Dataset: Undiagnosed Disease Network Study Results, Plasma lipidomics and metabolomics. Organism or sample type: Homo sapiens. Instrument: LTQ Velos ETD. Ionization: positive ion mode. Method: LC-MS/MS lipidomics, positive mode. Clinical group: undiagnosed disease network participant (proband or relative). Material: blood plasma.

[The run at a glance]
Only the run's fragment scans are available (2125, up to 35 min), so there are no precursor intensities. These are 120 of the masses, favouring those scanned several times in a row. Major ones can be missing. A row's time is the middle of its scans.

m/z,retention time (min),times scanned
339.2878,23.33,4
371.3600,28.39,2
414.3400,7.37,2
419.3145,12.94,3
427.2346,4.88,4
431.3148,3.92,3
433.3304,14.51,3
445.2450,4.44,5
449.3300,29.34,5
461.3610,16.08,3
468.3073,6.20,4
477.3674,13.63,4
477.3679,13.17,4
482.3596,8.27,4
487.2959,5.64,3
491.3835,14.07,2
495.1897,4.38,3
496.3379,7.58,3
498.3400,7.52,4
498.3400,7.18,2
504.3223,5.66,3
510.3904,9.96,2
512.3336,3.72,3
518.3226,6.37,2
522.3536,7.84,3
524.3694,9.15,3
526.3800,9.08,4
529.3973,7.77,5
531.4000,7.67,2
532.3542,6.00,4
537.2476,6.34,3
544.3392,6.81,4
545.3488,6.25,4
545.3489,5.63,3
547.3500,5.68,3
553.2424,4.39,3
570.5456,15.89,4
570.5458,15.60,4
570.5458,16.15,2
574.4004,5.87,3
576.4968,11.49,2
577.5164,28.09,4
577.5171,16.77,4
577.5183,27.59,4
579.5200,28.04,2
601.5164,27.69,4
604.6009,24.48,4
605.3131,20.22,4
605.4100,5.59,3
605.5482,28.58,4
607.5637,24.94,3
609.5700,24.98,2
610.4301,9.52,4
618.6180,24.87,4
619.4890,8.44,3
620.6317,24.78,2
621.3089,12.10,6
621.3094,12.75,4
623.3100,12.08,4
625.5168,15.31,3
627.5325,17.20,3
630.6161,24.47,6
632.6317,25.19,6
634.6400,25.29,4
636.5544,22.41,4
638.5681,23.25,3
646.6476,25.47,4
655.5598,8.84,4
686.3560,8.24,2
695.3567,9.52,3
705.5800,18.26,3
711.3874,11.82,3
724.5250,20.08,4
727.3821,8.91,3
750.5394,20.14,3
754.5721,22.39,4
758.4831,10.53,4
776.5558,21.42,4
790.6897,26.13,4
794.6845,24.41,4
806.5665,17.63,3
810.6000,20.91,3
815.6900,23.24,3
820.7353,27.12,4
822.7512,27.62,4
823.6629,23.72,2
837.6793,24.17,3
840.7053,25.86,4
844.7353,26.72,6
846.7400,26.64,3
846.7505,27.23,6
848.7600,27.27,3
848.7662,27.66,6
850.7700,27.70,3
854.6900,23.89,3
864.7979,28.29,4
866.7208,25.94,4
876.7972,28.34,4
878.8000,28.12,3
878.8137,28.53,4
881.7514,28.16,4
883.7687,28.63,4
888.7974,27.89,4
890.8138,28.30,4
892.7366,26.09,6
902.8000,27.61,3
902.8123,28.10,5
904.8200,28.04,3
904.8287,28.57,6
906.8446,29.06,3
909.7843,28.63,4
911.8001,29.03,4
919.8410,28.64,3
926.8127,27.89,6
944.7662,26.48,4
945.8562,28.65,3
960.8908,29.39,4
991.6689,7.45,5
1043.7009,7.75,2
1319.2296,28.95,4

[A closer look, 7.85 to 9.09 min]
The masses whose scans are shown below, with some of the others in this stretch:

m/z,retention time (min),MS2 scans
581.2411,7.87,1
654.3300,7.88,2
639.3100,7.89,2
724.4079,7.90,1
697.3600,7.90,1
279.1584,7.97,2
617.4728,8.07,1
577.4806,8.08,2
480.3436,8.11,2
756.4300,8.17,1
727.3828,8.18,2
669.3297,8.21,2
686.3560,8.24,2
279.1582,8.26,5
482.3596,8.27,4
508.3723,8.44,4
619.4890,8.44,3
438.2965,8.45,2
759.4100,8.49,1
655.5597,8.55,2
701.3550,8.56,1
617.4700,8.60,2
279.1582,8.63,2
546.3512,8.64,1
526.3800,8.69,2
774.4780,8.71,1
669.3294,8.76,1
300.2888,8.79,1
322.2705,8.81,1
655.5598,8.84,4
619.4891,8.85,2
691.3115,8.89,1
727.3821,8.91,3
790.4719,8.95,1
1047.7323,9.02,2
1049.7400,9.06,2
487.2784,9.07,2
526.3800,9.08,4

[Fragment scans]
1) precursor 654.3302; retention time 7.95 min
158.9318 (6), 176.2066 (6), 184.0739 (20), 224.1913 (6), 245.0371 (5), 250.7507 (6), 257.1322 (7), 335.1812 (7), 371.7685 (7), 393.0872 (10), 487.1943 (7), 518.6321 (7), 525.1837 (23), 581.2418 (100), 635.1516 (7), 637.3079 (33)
Ion C33H54NO8P2+, likely [M+NH4]+ of C33H50O8P2; structure open. This scan alone may not settle the call. (p = 0.75).
Assigned peaks: m/z 257.1322 C20H17+; m/z 393.0872 C18H21NO5P2+•; m/z 581.2418 C29H43O8P2+
Possible structures for C33H50O8P2 [M+NH4]+ (probability): CC(C)(C)c1ccc(OP2(=O)OCC3(CO2)COP(=O)(Oc2ccc(C(C)(C)C)cc2C(C)(C)C)OC3)c(C(C)(C)C)c1 (0.28); not listed (0.72)

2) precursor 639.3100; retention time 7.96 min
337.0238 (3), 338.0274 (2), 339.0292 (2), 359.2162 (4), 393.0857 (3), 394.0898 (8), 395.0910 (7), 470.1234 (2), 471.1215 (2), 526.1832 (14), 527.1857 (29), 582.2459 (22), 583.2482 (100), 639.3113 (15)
Candidate ion formulas, none certain: C31H47N2O12+ 0.25. Losses from the precursor: C4H8 to 583.2482.

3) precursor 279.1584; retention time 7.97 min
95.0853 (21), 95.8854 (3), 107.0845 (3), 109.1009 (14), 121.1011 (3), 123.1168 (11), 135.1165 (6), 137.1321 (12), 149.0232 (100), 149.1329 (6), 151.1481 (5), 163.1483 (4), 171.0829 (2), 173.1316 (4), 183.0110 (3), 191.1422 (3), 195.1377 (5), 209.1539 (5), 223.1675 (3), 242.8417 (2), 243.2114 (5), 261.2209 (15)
Ion C16H23O4+, likely [M+H]+ of C16H22O4; structure open. (p = 0.92). Class: Benzene and substituted derivatives.
Assigned peaks: m/z 95.0853 C7H11+; m/z 109.1009 C8H13+; m/z 123.1168 C9H15+; m/z 135.1165 C10H15+; m/z 137.1321 C10H17+; m/z 149.0232 C8H5O3+; m/z 149.1329 C11H17+; m/z 151.1481 C11H19+; m/z 195.1377 C12H19O2+; m/z 209.1539 C13H21O2+

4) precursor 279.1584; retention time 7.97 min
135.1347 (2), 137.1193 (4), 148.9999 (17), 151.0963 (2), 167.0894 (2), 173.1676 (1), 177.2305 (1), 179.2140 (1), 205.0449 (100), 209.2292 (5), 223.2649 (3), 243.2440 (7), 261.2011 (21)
Composition C16H23O4+; not identified further. This scan alone may not settle the call. Much of the strong signal is not assigned to this ion.

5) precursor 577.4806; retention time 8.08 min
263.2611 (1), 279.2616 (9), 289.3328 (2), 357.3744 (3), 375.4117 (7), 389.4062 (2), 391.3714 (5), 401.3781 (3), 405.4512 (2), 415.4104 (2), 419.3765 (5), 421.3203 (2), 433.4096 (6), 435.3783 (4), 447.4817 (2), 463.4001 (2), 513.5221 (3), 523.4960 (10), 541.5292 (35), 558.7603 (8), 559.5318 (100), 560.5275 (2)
Composition C36H65O5+; not identified further. This scan alone may not settle the call. Much of the strong signal is not assigned to this ion.

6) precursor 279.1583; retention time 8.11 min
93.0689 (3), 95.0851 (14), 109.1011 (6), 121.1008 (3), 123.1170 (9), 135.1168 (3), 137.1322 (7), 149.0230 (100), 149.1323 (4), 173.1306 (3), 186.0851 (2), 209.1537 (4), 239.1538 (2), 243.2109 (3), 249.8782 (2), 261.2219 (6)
Ion C16H23O4+, likely [M+H]+ of C16H22O4; structure open. (p = 0.99). Class: Benzene and substituted derivatives.
Assigned peaks: m/z 95.0851 C7H11+; m/z 109.1011 C8H13+; m/z 123.1170 C9H15+; m/z 137.1322 C10H17+; m/z 149.0230 C8H5O3+

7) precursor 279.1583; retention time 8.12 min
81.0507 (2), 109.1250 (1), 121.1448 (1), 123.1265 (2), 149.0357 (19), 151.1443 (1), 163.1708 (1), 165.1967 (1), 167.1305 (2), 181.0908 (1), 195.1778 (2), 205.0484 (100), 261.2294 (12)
Composition C16H23O4+; not identified further. This scan alone may not settle the call. Much of the strong signal is not assigned to this ion.

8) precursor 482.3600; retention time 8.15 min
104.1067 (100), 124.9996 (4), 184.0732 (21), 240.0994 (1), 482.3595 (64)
Likely the lipid LPC O-16:0 (C24H52NO6P, [M+H]+). (p = 0.84).
Assigned peaks: m/z 104.1067 C5H14NO+; m/z 124.9996 C2H6O4P+; m/z 184.0732 C5H15NO4P+; m/z 482.3595 precursor

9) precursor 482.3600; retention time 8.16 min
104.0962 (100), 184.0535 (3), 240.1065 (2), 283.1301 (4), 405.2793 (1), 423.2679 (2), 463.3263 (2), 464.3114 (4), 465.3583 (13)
Composition C24H53NO6P+; not identified further. This scan alone may not settle the call. Much of the strong signal is not assigned to this ion.

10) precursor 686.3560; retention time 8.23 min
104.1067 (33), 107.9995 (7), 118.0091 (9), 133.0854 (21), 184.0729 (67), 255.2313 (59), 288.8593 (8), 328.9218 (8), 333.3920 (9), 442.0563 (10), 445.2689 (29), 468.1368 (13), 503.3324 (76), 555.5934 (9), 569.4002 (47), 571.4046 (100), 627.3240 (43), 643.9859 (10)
Fragments with one fitting formula: 133.0854 C6H13O3+, 104.1067 C5H14NO+. Often a marker: 133.0854 (polyethylene glycol unit), 104.1067 (choline); isomers are possible.

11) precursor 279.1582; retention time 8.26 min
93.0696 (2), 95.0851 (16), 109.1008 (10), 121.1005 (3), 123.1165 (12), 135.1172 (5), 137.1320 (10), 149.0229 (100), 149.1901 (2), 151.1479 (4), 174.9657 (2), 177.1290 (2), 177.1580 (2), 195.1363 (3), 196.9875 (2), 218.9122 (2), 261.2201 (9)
Ion C16H23O4+, likely [M+H]+ of C16H22O4; structure open. (p = 0.95). Class: Benzene and substituted derivatives.
Assigned peaks: m/z 95.0851 C7H11+; m/z 109.1008 C8H13+; m/z 123.1165 C9H15+; m/z 135.1172 C10H15+; m/z 137.1320 C10H17+; m/z 149.0229 C8H5O3+; m/z 151.1479 C11H19+

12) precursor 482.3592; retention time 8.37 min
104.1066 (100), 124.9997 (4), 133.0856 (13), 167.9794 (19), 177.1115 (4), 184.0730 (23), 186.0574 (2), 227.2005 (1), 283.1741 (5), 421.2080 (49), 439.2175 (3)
Likely the lipid LPC O-16:0 (C24H52NO6P, [M+H]+). (p = 0.77).
Assigned peaks: m/z 104.1066 C5H14NO+; m/z 124.9997 C2H6O4P+; m/z 184.0730 C5H15NO4P+

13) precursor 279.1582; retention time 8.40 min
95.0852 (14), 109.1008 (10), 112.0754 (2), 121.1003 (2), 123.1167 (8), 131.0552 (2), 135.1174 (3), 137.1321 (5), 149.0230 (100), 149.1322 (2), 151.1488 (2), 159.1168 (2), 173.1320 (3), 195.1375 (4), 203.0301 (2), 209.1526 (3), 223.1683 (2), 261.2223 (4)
[M+H]+ of C16H22O4; a weak lead is Dibutyl phthalate, CCCCOC(=O)c1ccccc1C(=O)OCCCC or something close to it. (p = 0.50). Class: Benzene and substituted derivatives.
Assigned peaks: m/z 95.0852 C7H11+; m/z 109.1008 C8H13+; m/z 123.1167 C9H15+; m/z 137.1321 C10H17+; m/z 149.0230 C8H5O3+

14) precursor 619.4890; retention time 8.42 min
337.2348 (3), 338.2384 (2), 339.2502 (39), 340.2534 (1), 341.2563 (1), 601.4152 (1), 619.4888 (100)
Ion formula probably C36H68NaO6+. (p = 0.61).
Assigned peaks: m/z 337.2348 C18H34NaO4+; m/z 339.2502 C18H36NaO4+; m/z 619.4888 precursor

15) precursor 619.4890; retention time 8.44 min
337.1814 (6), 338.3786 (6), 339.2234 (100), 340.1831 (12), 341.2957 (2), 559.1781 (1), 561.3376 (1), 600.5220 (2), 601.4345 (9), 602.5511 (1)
Ion formula probably C36H68NaO6+. This scan alone may not settle the call.

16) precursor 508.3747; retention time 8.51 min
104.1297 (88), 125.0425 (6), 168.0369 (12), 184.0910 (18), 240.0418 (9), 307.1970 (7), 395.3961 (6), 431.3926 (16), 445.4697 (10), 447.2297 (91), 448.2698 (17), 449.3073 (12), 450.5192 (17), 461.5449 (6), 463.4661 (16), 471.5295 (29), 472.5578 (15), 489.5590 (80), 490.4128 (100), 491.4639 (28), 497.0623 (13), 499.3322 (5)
Ion formula probably C26H55NO6P+. Much of the strong signal is not assigned to this ion.

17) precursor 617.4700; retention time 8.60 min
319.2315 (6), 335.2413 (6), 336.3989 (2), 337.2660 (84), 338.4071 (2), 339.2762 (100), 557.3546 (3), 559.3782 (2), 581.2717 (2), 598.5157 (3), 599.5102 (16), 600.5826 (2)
Ion formula probably C36H66NaO6+. This scan alone may not settle the call.

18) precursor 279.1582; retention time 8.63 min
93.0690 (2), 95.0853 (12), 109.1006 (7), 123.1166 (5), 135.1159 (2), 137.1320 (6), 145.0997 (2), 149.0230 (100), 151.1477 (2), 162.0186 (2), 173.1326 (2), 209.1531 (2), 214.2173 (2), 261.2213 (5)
[M+H]+ of C16H22O4; a weak lead is Dibutyl phthalate, CCCCOC(=O)c1ccccc1C(=O)OCCCC or something close to it. (p = 0.51). Class: Benzene and substituted derivatives.
Assigned peaks: m/z 95.0853 C7H11+; m/z 109.1006 C8H13+; m/z 123.1166 C9H15+; m/z 137.1320 C10H17+; m/z 149.0230 C8H5O3+

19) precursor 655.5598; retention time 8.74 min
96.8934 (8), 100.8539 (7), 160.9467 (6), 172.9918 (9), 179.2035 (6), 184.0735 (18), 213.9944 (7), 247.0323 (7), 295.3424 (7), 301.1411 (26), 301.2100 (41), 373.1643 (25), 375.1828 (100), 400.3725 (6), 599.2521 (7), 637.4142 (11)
Ion formula probably C38H75N2O6+. This scan alone may not settle the call.

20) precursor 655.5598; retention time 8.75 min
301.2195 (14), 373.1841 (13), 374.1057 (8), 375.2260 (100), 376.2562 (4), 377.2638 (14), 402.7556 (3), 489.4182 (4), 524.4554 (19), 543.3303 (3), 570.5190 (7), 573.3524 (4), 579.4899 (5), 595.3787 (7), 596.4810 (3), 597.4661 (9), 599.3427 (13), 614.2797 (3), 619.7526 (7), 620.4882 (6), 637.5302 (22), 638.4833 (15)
Ion formula probably C38H75N2O6+. This scan alone may not settle the call.

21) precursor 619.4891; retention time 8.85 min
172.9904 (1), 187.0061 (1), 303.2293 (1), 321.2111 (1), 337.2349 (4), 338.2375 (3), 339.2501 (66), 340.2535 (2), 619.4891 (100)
Ion formula probably C36H68NaO6+. (p = 0.61).
Assigned peaks: m/z 337.2349 C18H34NaO4+; m/z 339.2501 C18H36NaO4+; m/z 619.4891 precursor

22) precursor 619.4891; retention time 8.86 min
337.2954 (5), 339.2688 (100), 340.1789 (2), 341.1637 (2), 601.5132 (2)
Ion formula probably C36H68NaO6+. This scan alone may not settle the call. (p = 0.87).
Assigned peaks: m/z 339.2688 C24H35O+

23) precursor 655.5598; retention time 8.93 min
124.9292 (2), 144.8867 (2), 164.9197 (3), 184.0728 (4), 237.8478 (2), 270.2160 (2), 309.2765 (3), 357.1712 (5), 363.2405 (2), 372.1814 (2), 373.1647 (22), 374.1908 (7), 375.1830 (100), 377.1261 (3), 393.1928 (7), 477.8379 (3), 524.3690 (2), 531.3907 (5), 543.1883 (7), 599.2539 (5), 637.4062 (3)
Ion formula probably C38H75N2O6+. This scan alone may not settle the call. Much of the strong signal is not assigned to this ion.

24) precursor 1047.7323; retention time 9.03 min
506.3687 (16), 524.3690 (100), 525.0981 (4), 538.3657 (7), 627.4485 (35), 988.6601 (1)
Composition C52H109N2O14P2+; not identified further. This scan alone may not settle the call. Much of the strong signal is not assigned to this ion.

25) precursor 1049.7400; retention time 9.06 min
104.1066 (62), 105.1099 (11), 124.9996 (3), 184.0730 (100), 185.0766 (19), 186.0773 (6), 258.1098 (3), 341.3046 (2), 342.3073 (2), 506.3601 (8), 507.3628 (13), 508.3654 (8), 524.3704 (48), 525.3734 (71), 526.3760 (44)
Ion formula probably C52H109N2O14P2+. What was isolated is the M+2 isotope of that ion.

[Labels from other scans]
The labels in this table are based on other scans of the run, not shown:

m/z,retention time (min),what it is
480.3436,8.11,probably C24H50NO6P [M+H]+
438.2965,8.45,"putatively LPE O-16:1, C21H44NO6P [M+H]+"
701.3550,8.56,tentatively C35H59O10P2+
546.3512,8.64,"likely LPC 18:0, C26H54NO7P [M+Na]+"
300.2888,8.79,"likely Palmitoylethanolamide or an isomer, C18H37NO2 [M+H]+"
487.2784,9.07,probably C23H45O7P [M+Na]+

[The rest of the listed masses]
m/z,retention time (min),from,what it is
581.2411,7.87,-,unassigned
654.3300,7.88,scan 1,probably C33H50O8P2 [M+NH4]+
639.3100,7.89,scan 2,unassigned
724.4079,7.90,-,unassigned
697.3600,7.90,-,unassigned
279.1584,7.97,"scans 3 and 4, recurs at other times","probably C16H22O4 [M+H]+ (perhaps background, or a peak's tail)"
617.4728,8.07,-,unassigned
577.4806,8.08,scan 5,probably C36H65O5+ (the spectrum may be mixed)
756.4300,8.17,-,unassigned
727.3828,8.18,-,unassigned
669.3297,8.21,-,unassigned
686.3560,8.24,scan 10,unassigned
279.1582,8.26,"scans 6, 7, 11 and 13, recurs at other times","tentatively Dibutyl phthalate or an isomer, C16H22O4 [M+H]+, usually a lab contaminant (perhaps background, or a peak's tail)"
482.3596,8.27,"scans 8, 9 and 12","likely LPC O-16:0, C24H52NO6P [M+H]+"
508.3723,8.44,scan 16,tentatively C26H55NO6P+ (the spectrum may be mixed)
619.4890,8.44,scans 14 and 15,tentatively C36H68NaO6+
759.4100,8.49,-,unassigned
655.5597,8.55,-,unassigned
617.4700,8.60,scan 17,tentatively C36H66NaO6+
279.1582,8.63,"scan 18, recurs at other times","tentatively Dibutyl phthalate or an isomer, C16H22O4 [M+H]+, usually a lab contaminant (perhaps background, or a peak's tail)"
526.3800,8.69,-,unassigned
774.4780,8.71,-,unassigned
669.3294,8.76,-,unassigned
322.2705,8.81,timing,probably [M+Na]+ of the molecule that gives 300.2888 (likely Palmitoylethanolamide or an isomer)
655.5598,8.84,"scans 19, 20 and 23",tentatively C38H75N2O6+
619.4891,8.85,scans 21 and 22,tentatively C36H68NaO6+
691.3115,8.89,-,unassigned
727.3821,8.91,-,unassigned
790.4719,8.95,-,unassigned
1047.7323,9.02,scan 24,probably C52H109N2O14P2+ (the spectrum may be mixed)
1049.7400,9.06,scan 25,perhaps an isotope peak of C52H109N2O14P2+
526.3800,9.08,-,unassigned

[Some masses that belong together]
- At 8.79 min, 2 masses probably come from one molecule, likely Palmitoylethanolamide or an isomer (C18H37NO2): 300.2888 [M+H]+ and 322.2705 [M+Na]+.